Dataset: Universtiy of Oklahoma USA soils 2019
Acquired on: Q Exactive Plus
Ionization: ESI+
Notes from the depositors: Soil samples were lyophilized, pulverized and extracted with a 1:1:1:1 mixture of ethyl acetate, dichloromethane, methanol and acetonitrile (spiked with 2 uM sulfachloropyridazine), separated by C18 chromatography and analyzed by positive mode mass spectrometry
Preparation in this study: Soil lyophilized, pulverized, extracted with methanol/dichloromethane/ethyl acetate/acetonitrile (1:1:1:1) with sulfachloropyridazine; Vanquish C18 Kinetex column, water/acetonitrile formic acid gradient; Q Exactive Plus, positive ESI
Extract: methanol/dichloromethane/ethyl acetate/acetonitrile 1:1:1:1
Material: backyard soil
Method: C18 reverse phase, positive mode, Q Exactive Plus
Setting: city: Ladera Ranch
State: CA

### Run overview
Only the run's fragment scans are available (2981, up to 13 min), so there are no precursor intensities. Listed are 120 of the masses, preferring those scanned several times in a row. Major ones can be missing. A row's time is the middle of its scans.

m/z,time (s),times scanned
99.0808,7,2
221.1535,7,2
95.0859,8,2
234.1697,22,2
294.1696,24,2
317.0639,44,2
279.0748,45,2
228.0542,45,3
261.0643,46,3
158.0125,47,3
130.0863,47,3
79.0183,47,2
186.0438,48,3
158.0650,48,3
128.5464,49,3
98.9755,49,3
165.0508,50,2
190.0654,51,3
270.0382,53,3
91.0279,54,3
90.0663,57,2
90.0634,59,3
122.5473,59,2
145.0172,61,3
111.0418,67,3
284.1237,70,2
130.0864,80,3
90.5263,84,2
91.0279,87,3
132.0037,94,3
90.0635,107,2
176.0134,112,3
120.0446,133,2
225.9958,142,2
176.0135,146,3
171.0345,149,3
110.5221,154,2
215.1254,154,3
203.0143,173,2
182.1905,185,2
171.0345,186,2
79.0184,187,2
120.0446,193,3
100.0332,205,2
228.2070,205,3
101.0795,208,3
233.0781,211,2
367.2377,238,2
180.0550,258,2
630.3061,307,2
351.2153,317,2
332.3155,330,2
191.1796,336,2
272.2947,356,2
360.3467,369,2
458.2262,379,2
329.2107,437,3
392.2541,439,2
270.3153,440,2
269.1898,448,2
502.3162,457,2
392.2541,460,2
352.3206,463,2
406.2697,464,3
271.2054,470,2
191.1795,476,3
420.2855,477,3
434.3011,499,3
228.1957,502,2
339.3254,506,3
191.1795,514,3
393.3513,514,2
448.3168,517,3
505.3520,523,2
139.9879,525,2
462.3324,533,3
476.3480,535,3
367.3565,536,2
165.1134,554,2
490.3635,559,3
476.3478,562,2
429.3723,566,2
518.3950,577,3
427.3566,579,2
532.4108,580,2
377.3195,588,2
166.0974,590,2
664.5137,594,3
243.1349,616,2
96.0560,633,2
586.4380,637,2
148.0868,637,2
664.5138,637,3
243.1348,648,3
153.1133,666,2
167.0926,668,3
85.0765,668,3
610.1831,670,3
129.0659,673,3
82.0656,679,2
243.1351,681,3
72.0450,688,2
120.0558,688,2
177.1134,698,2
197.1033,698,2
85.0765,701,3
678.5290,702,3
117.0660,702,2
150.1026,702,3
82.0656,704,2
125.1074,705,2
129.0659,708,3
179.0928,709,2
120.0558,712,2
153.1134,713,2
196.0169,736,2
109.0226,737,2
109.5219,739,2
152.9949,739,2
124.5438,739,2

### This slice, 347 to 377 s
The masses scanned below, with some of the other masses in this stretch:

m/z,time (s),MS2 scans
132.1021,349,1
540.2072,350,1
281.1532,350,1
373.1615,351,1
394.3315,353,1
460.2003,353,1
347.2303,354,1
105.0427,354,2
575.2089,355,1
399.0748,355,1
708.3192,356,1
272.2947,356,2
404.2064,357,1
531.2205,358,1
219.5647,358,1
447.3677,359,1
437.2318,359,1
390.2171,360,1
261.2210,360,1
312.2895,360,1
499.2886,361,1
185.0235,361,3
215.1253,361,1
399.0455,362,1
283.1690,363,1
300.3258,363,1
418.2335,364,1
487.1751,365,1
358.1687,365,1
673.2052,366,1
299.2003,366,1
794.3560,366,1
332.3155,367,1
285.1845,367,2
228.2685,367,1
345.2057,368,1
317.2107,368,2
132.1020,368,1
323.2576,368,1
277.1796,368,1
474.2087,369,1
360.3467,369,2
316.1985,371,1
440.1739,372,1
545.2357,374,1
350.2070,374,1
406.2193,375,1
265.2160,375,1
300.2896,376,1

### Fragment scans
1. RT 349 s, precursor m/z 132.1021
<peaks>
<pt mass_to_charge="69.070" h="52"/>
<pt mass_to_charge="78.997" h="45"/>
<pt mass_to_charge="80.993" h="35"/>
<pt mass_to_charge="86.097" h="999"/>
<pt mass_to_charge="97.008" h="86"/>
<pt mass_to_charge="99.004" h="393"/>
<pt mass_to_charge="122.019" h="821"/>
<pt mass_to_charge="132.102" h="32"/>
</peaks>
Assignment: Ion C6H14NO2+, likely [M+H]+ of C6H13NO2; structure open. Some main peaks are unassigned, so the spectrum may be mixed.

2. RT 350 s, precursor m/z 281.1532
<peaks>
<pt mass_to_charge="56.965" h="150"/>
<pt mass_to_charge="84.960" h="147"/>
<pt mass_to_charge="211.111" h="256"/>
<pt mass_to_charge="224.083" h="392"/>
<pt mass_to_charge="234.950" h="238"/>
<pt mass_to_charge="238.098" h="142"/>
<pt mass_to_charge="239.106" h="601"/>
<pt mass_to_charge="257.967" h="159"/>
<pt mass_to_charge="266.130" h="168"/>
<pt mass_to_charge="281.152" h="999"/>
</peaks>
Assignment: Ion formula C19H21O2+; adduct and structure open. Confidence 0.97.
Chance of each structure for C19H20O2 [M+H]+: 22% Dehydromiltirone, CC(C)C1=Cc2ccc3c(c2C(=O)C1=O)C=CCC3(C)C; 5% CC(C)c1cc2ccc3c(c2cc1O)C=CC(=O)C3(C)C (in silico); 5% Sibiriquinone a, CC(C)C1=CC(=O)c2c(ccc3c2C=CCC3(C)C)C1=O; 68% something else
Fragment ions: 211.111 C15H15O+ loss of C4H6O; 224.083 C15H12O2+•; 239.106 C16H15O2+ loss of C3H6; 266.130 C18H18O2+•; 281.152 C19H21O2+ precursor

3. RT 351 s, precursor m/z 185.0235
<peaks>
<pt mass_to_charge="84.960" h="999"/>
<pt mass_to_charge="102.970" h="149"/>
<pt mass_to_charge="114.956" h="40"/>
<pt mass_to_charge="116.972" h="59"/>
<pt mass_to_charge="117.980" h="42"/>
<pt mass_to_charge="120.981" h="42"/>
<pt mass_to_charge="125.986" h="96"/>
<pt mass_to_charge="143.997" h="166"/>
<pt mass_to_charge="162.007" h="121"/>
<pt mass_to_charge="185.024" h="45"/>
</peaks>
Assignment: Probably not a sample metabolite as such: calcium adduct ion, CaC5H9N2O3+. Confidence 0.93.

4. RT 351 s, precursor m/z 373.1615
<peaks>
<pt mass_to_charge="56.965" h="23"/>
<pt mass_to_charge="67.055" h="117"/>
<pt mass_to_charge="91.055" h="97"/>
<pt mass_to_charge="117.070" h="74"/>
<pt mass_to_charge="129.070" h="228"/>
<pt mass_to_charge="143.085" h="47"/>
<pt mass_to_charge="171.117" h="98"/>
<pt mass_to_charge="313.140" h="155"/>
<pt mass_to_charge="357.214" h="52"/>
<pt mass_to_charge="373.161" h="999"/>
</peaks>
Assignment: Ion C19H26NaO6+, likely [M+Na]+ of C19H26O6; structure open. Confidence 0.97.
Fragment ions: 67.055 C5H7+; 91.055 C7H7+; 117.070 C9H9+; 129.070 C10H9+; 143.085 C11H11+; 171.117 C13H15+; 373.161 C19H26NaO6+ precursor

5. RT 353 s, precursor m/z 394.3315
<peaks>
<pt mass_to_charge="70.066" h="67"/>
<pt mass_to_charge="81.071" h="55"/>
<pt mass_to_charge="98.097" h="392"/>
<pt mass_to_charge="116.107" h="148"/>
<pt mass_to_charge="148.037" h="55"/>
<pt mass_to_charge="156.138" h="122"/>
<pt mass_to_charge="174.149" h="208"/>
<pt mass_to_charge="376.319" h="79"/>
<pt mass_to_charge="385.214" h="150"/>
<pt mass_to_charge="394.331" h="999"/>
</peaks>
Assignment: Best ion formula, uncertain: C24H44NO3+. Confidence 0.81.
Fragment ions: 70.066 C4H8N+; 81.071 C6H9+; 98.097 C6H12N+; 116.107 C6H14NO+; 156.138 C9H18NO+; 174.149 C9H20NO2+; 394.331 C24H44NO3+ precursor

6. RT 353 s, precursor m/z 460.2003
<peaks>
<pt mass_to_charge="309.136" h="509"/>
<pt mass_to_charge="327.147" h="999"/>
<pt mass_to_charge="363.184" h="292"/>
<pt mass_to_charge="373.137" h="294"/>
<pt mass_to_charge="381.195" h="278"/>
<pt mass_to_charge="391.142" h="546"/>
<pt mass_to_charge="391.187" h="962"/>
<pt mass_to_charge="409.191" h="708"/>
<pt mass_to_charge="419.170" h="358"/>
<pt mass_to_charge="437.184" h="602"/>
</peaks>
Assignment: Unknown.

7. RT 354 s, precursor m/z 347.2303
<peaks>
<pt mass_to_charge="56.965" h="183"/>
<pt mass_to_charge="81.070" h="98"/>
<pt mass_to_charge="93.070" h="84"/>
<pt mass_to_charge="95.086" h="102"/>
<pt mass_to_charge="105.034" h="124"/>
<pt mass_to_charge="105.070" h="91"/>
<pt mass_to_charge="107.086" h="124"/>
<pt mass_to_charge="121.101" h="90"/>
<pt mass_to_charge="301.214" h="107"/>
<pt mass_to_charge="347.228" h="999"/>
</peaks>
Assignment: Low-mass fragments fit 121.101 C9H13+, 107.086 C8H11+, 105.070 C8H9+, 95.086 C7H11+, 93.070 C7H9+, 81.070 C6H9+.

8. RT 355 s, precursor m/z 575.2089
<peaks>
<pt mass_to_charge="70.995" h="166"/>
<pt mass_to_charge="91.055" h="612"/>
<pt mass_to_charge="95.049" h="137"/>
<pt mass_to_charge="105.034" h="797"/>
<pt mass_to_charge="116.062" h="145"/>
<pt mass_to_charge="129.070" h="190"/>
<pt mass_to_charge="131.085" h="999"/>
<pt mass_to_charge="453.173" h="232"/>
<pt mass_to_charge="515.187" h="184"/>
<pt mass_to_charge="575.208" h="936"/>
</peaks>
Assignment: Precursor loses C2H4O2 to 515.187. Low-mass fragments fit 131.085 C10H11+, 129.070 C10H9+, 95.049 C6H7O+, 91.055 C7H7+.

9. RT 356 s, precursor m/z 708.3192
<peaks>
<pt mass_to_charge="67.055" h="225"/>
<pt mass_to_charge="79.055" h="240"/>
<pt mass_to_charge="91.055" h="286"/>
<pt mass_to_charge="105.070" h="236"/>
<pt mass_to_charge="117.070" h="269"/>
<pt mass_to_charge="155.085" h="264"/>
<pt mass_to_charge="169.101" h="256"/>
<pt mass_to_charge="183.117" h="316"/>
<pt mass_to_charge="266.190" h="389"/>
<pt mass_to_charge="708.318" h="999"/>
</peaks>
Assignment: Low-mass fragments fit 169.101 C13H13+, 155.085 C12H11+, 117.070 C9H9+, 105.070 C8H9+, 91.055 C7H7+, 79.055 C6H7+, 67.055 C5H7+.

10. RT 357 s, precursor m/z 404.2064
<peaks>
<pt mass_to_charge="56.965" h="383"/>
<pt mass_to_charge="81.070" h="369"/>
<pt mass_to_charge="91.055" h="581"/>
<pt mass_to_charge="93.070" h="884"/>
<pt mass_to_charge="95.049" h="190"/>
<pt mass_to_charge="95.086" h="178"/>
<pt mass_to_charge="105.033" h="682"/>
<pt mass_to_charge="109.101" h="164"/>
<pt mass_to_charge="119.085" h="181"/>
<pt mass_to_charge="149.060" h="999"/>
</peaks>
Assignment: Tentative formulas, best first: C22H30NO6+, score 0.59. Assuming C22H30NO6+: fragments: 149.060 C9H9O2+, 119.085 C9H11+, 109.101 C8H13+, 105.033 C7H5O+, 95.086 C7H11+, 95.049 C6H7O+, 93.070 C7H9+, 91.055 C7H7+, 81.070 C6H9+.

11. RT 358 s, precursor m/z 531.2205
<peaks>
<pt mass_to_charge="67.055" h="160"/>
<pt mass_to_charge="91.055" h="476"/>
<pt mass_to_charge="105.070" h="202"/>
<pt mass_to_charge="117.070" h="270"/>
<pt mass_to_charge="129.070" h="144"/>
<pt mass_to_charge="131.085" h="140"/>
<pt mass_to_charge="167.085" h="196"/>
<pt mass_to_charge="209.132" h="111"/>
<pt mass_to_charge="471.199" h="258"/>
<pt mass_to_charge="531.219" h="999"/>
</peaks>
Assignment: Best ion formula, uncertain: C26H36NaO10+. Confidence 0.53.
Fragment ions: 67.055 C5H7+; 91.055 C7H7+; 105.070 C8H9+; 117.070 C9H9+; 129.070 C10H9+; 131.085 C10H11+; 167.085 C13H11+; 471.199 C24H32NaO8+ loss of C2H4O2; 531.219 C26H36NaO10+ precursor

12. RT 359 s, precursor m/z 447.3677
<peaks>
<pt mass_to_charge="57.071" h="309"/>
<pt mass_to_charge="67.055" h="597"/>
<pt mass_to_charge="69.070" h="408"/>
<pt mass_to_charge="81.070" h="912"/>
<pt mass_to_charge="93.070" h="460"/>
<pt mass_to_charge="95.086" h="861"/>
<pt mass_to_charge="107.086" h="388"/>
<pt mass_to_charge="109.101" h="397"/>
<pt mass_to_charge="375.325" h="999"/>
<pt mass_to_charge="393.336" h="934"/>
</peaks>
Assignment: Precursor loses 3 H2O to 393.336. Tentative formulas, best first: C25H51O6+, score 0.83. The first would be C25H50O6 as [M+H]+. Assuming C25H51O6+: assigned ions: 393.336 C25H45O3+, 375.325 C25H43O2+, 109.101 C8H13+, 107.086 C8H11+, 95.086 C7H11+, 93.070 C7H9+, 81.070 C6H9+, 69.070 C5H9+, 67.055 C5H7+, 57.071 C4H9+.

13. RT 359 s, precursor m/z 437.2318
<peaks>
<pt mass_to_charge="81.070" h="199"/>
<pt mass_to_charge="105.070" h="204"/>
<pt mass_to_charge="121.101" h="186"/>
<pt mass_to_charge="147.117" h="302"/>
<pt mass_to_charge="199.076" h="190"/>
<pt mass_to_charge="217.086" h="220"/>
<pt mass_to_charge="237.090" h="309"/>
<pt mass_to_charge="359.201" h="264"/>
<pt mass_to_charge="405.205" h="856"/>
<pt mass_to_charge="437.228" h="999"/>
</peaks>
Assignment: Precursor loses CH4O to 405.205. Tentative formulas, best first: C27H33O5+, score 0.88. Assuming C27H33O5+: assigned product ions: 405.205 C26H29O4+, 359.201 C25H27O2+, 237.090 C16H13O2+, 217.086 C13H13O3+, 199.076 C13H11O2+, 147.117 C11H15+, 121.101 C9H13+, 105.070 C8H9+, 81.070 C6H9+.

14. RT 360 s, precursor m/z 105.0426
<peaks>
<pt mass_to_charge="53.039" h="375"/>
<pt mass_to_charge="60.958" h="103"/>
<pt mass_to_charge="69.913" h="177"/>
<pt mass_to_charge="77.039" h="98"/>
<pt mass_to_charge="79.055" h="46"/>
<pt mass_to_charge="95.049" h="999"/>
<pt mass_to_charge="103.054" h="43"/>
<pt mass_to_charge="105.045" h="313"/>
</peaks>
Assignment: Unassigned.

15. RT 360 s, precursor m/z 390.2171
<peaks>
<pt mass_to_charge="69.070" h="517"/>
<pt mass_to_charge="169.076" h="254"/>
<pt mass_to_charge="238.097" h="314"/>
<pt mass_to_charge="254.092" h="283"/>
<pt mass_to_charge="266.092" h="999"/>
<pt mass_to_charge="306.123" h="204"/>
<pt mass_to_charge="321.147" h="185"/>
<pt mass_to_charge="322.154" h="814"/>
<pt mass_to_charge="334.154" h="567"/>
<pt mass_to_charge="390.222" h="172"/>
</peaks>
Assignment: Ion C24H28N3O2+, likely [M+H]+ of C24H27N3O2; structure open. Confidence 0.95.
Chance of each structure for C24H27N3O2 [M+H]+: 10% C=CC(C)(C)c1[nH]c2c(CC=C(C)C)cccc2c1C=c1nc(O)c(=C)[nH]c1=O; 5% C=CC(C)(C)c1[nH]c2ccc(CC=C(C)C)cc2c1C=c1nc(O)c(=C)[nH]c1=O; 85% something else
Fragment ions: 69.070 C5H9+; 169.076 C11H9N2+; 238.097 C14H12N3O+; 254.092 C14H12N3O2+; 266.092 C15H12N3O2+; 321.147 C19H19N3O2+•; 322.154 C19H20N3O2+ loss of C5H8; 334.154 C20H20N3O2+ loss of C4H8; 390.222 C24H28N3O2+ precursor

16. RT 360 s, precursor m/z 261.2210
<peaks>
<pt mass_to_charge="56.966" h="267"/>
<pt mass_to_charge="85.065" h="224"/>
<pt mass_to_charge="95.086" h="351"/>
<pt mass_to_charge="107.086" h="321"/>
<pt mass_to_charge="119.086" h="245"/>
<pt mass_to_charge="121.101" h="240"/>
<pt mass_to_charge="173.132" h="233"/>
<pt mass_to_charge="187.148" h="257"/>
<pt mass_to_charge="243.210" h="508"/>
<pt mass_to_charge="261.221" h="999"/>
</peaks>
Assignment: Ion formula C18H29O+; adduct and structure open. Confidence 1.00.
Fragment ions: 85.065 C5H9O+; 95.086 C7H11+; 107.086 C8H11+; 119.086 C9H11+; 121.101 C9H13+; 173.132 C13H17+ loss of C5H12O; 187.148 C14H19+ loss of C4H10O; 243.210 C18H27+ loss of H2O; 261.221 C18H29O+ precursor

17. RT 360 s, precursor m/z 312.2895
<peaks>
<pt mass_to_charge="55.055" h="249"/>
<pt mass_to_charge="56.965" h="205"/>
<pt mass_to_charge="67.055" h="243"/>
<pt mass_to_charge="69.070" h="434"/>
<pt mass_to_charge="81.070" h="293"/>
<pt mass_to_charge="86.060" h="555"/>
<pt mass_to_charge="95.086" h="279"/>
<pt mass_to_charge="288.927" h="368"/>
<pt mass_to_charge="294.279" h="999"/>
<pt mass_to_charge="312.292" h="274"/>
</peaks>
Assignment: A weak lead: SPB 19:2;O2, C19H37NO2, [M+H]+. Confidence 0.85.
Fragment ions: 55.055 C4H7+; 67.055 C5H7+; 69.070 C5H9+; 81.070 C6H9+; 86.060 C4H8NO+; 95.086 C7H11+; 294.279 C19H36NO+ loss of H2O; 312.292 C19H38NO2+ precursor

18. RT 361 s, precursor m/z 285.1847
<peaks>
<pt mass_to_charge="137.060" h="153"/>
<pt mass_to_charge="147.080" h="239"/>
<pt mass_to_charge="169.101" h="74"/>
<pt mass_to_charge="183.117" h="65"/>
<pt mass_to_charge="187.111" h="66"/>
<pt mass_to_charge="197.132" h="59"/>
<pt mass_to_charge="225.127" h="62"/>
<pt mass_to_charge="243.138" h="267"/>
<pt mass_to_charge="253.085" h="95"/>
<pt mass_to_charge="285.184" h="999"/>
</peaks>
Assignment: Ion formula C19H25O2+; adduct and structure open. Confidence 0.99.
Fragment ions: 137.060 C8H9O2+; 147.080 C10H11O+; 169.101 C13H13+; 183.117 C14H15+; 187.111 C13H15O+ loss of C6H10O; 197.132 C15H17+ loss of C4H8O2; 225.127 C16H17O+ loss of C3H8O; 243.138 C16H19O2+ loss of C3H6; 285.184 C19H25O2+ precursor

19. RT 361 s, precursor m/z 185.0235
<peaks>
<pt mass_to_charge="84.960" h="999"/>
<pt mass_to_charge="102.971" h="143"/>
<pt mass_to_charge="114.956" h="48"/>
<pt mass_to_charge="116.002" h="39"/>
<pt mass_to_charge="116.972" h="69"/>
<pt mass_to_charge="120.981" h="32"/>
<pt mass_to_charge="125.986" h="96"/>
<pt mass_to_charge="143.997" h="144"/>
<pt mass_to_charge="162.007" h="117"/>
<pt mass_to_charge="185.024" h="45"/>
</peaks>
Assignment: Probably not a sample metabolite as such: calcium adduct ion, CaC5H9N2O3+. Confidence 0.93.

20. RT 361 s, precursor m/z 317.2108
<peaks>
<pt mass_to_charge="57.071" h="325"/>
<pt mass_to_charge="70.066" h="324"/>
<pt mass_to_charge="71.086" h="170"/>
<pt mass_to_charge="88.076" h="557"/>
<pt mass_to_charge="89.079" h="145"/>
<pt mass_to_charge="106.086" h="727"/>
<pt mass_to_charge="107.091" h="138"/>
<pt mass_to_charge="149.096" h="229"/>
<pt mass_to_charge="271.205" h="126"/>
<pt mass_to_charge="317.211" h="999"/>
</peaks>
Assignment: Precursor loses CH2O2 to 271.205. Low-mass fragments fit 149.096 C10H13O+, 106.086 C4H12NO2+, 88.076 C4H10NO+, 71.086 C5H11+, 70.066 C4H8N+, 57.071 C4H9+.

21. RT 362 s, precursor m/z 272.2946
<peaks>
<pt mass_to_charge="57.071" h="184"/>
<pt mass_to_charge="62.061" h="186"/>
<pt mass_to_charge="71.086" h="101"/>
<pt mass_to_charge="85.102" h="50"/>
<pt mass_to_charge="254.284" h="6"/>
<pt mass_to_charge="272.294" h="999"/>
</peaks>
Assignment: Ion C17H38NO+, likely [M+H]+ of C17H37NO; structure open. Confidence 0.99.
Chance of each structure for C17H37NO [M+H]+: 12% CCCCCCCCCCCCCC(C)NCCO (in silico); 10% 2-pentadecoxyethanamine, CCCCCCCCCCCCCCCOCCN; 78% something else
Fragment ions: 57.071 C4H9+; 62.061 C2H8NO+; 71.086 C5H11+; 85.102 C6H13+; 272.294 C17H38NO+ precursor

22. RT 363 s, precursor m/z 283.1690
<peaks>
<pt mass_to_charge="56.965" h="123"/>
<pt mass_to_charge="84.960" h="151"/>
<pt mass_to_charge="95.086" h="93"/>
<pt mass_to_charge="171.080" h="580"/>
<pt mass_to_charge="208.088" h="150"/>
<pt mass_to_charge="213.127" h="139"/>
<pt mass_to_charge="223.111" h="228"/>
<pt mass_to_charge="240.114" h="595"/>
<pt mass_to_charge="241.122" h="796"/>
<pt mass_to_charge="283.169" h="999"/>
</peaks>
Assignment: Ion formula C19H23O2+; adduct and structure open. Confidence 1.00.
Fragment ions: 95.086 C7H11+; 171.080 C12H11O+; 208.088 C15H12O+•; 213.127 C15H17O+ loss of C4H6O; 223.111 C16H15O+ loss of C3H8O; 240.114 C16H16O2+•; 241.122 C16H17O2+ loss of C3H6; 283.169 C19H23O2+ precursor

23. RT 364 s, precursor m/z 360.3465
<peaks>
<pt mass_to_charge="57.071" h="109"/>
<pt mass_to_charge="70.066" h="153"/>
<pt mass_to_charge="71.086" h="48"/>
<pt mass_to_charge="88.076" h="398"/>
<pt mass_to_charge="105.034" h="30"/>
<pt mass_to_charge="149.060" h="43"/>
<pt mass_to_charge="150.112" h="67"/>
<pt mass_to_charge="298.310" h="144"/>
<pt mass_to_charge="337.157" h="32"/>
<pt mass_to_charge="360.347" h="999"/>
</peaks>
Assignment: Ion C21H46NO3+, likely [M+H]+ of C21H45NO3; structure open. Confidence 0.95. Likely class: Organonitrogen compounds.
Chance of each structure for C21H45NO3 [M+H]+: 22% CCCCCCCCCCCCCCCN(CCO)CCOCCO (in silico); 78% something else
Fragment ions: 57.071 C4H9+; 70.066 C4H8N+; 71.086 C5H11+; 88.076 C4H10NO+; 150.112 C6H16NO3+; 298.310 C19H40NO+ loss of C2H6O2; 360.347 C21H46NO3+ precursor

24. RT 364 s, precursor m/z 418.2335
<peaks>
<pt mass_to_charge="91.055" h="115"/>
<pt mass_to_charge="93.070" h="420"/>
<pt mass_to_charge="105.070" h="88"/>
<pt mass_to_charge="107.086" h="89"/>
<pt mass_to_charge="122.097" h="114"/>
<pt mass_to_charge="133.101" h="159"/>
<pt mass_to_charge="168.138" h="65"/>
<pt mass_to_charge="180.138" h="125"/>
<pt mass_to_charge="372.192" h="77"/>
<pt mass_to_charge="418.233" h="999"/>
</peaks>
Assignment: Ion C22H32N3O5+, likely [M+H]+ of C22H31N3O5; structure open. Confidence 0.82.
Fragment ions: 91.055 C7H7+; 93.070 C7H9+; 105.070 C8H9+; 107.086 C8H11+; 122.097 C8H12N+; 133.101 C10H13+; 168.138 C10H18NO+; 180.138 C11H18NO+; 372.192 C20H26N3O4+ loss of C2H6O; 418.233 C22H32N3O5+ precursor

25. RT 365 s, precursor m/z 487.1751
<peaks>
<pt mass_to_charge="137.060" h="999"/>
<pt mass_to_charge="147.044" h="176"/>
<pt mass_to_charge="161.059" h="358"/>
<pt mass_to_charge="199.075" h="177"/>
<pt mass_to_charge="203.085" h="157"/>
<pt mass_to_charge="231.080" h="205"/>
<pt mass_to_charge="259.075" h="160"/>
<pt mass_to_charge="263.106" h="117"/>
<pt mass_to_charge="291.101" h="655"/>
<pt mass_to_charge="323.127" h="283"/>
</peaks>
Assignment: Ion C29H27O7+, likely [M+H]+ of C29H26O7; structure open. Confidence 0.87.
Fragment ions: 137.060 C8H9O2+; 147.044 C9H7O2+; 161.059 C10H9O2+; 199.075 C13H11O2+; 203.085 C16H11+; 231.080 C17H11O+; 259.075 C18H11O2+; 263.106 C18H15O2+; 291.101 C19H15O3+; 323.127 C20H19O4+

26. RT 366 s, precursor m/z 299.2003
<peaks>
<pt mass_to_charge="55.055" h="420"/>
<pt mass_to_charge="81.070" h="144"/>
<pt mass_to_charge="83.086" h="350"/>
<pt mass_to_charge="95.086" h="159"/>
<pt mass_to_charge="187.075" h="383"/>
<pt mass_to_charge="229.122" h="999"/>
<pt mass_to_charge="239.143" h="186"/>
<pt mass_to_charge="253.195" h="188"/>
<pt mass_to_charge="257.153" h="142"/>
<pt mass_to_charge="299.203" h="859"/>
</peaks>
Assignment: Ion formula C20H27O2+; adduct and structure open. Confidence 1.00.
Fragment ions: 55.055 C4H7+; 81.070 C6H9+; 83.086 C6H11+; 95.086 C7H11+; 187.075 C12H11O2+; 229.122 C15H17O2+ loss of C5H10; 239.143 C17H19O+ loss of C3H8O; 253.195 C19H25+ loss of CH2O2; 257.153 C17H21O2+ loss of C3H6; 299.203 C20H27O2+ precursor

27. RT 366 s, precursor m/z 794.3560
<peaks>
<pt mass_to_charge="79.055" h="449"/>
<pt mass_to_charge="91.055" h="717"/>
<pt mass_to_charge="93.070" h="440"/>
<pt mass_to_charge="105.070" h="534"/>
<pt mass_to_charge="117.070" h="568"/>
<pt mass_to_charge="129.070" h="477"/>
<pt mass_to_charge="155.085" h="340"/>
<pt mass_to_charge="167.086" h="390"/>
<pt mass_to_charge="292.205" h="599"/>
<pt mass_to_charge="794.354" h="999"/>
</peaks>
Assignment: Low-mass fragments fit 155.085 C12H11+, 129.070 C10H9+, 117.070 C9H9+, 105.070 C8H9+, 93.070 C7H9+, 91.055 C7H7+, 79.055 C6H7+.

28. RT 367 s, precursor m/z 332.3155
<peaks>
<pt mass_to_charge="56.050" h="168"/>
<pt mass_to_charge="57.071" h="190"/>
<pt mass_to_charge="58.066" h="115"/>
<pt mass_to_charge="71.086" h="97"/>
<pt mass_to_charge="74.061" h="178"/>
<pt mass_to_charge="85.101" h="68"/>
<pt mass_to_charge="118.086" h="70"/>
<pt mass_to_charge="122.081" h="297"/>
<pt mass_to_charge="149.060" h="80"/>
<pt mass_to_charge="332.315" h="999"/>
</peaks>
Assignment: Ion formula C19H42NO3+; adduct and structure open. Confidence 0.95. Likely class: Organonitrogen compounds.
Fragment ions: 56.050 C3H6N+; 57.071 C4H9+; 58.066 C3H8N+; 71.086 C5H11+; 74.061 C3H8NO+; 85.101 C6H13+; 118.086 C5H12NO2+; 122.081 C4H12NO3+; 332.315 C19H42NO3+ precursor

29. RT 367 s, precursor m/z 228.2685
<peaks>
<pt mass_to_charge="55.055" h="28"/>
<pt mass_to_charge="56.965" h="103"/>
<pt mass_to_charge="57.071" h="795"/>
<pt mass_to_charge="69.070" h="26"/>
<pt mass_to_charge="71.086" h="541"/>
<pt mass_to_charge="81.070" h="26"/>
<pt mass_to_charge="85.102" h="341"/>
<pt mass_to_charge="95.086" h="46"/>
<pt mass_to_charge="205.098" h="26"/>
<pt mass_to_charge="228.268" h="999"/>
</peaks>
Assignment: Ion formula C15H34N+; adduct and structure open. Confidence 1.00. Likely class: Organonitrogen compounds.
Fragment ions: 57.071 C4H9+; 71.086 C5H11+; 85.102 C6H13+; 228.268 C15H34N+ precursor

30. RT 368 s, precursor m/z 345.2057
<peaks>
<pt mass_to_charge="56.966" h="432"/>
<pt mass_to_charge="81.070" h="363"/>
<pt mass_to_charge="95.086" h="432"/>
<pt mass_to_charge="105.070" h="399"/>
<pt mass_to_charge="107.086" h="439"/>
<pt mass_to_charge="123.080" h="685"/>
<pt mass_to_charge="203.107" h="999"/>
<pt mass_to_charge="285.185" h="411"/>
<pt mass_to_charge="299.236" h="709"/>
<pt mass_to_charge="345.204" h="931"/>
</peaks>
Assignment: Precursor loses C2H4O2 to 285.185. Low-mass fragments fit 123.080 C8H11O+, 107.086 C8H11+, 105.070 C8H9+, 95.086 C7H11+, 81.070 C6H9+.

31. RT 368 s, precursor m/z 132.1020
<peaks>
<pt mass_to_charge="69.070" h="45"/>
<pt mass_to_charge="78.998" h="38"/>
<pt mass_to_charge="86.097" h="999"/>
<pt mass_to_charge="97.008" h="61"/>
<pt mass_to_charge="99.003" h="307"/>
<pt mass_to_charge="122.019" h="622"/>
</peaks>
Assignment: Ion C6H14NO2+, likely [M+H]+ of C6H13NO2; structure open. Confidence 0.98. Likely class: Carboxylic acids and derivatives.
Chance of each structure for C6H13NO2 [M+H]+: 30% Leucine, CC(C)CC(N)C(=O)O; 13% Isoleucine, CCC(C)C(N)C(=O)O; 3% Norleucine, CCCCC(N)C(=O)O; 54% something else
Fragment ions: 69.070 C5H9+ loss of CH5NO2; 86.097 C5H12N+ loss of CH2O2

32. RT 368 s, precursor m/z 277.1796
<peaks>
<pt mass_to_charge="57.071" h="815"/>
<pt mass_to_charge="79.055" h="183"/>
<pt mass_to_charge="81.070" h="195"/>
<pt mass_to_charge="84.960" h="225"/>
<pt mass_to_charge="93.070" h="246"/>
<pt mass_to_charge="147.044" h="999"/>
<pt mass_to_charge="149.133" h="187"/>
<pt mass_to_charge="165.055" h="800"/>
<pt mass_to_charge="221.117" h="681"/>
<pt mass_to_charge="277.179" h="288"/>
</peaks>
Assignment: Ion formula C17H25O3+; adduct and structure open. Confidence 1.00.
Fragment ions: 57.071 C4H9+; 79.055 C6H7+; 81.070 C6H9+; 93.070 C7H9+; 147.044 C9H7O2+; 149.133 C11H17+; 165.055 C9H9O3+; 221.117 C13H17O3+ loss of C4H8; 277.179 C17H25O3+ precursor

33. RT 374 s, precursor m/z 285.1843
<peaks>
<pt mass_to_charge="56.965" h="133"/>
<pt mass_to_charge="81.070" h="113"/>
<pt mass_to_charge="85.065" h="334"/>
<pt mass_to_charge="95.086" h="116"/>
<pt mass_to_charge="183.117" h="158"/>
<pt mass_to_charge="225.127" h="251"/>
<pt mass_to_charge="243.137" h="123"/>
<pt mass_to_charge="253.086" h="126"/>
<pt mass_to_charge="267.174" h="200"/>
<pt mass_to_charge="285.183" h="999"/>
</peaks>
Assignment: Precursor loses H2O to 267.174, C3H6 to 243.137. Low-mass fragments fit 95.086 C7H11+, 85.065 C5H9O+, 81.070 C6H9+.

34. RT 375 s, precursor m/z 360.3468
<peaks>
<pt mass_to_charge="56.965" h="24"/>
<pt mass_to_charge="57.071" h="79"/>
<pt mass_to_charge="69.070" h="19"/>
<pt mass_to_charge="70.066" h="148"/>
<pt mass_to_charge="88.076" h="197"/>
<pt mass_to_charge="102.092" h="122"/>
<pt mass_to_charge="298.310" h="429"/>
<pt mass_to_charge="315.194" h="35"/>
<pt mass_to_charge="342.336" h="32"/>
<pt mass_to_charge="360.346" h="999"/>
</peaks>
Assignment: Ion formula C21H46NO3+; adduct and structure open. Confidence 0.99. Likely class: Organonitrogen compounds.
Fragment ions: 57.071 C4H9+; 69.070 C5H9+; 70.066 C4H8N+; 88.076 C4H10NO+; 102.092 C5H12NO+; 298.310 C19H40NO+ loss of C2H6O2; 342.336 C21H44NO2+ loss of H2O; 360.346 C21H46NO3+ precursor

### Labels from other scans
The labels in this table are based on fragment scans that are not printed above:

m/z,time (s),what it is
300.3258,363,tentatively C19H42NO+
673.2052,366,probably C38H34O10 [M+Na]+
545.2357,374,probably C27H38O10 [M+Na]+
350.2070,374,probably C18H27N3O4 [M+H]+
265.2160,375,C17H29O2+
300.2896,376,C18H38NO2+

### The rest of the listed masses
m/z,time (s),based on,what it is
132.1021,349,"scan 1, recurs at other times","probably C6H13NO2 [M+H]+ (the spectrum may be mixed) (perhaps background, or a peak's tail)"
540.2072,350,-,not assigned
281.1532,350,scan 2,C19H21O2+
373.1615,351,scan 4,probably C19H26O6 [M+Na]+
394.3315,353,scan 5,tentatively C24H44NO3+
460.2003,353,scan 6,not assigned
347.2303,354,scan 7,not assigned
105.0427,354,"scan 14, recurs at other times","not assigned (perhaps background, or a peak's tail)"
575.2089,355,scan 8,not assigned
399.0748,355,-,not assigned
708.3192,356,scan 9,not assigned
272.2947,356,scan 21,probably C17H37NO [M+H]+
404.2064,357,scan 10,not assigned
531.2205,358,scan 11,tentatively C26H36NaO10+
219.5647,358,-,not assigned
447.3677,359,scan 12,not assigned
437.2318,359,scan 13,not assigned
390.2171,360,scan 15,probably C24H27N3O2 [M+H]+
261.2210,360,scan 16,C18H29O+
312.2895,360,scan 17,"tentatively SPB 19:2;O2, C19H37NO2 [M+H]+"
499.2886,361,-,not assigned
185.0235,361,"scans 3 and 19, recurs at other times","probably a calcium adduct ion (perhaps background, or a peak's tail)"
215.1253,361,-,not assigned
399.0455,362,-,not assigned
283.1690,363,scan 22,C19H23O2+
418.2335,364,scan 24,probably C22H31N3O5 [M+H]+
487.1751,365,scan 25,probably C29H26O7 [M+H]+
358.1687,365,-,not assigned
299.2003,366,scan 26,C20H27O2+
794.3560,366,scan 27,not assigned
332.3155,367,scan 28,C19H42NO3+
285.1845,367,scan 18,C19H25O2+
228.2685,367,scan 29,C15H34N+
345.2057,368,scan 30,not assigned
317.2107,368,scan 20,not assigned
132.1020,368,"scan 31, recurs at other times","probably C6H13NO2 [M+H]+ (perhaps background, or a peak's tail)"
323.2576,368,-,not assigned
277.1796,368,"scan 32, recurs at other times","C17H25O3+ (perhaps background, or a peak's tail)"
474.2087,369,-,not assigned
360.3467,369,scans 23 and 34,probably C21H45NO3 [M+H]+
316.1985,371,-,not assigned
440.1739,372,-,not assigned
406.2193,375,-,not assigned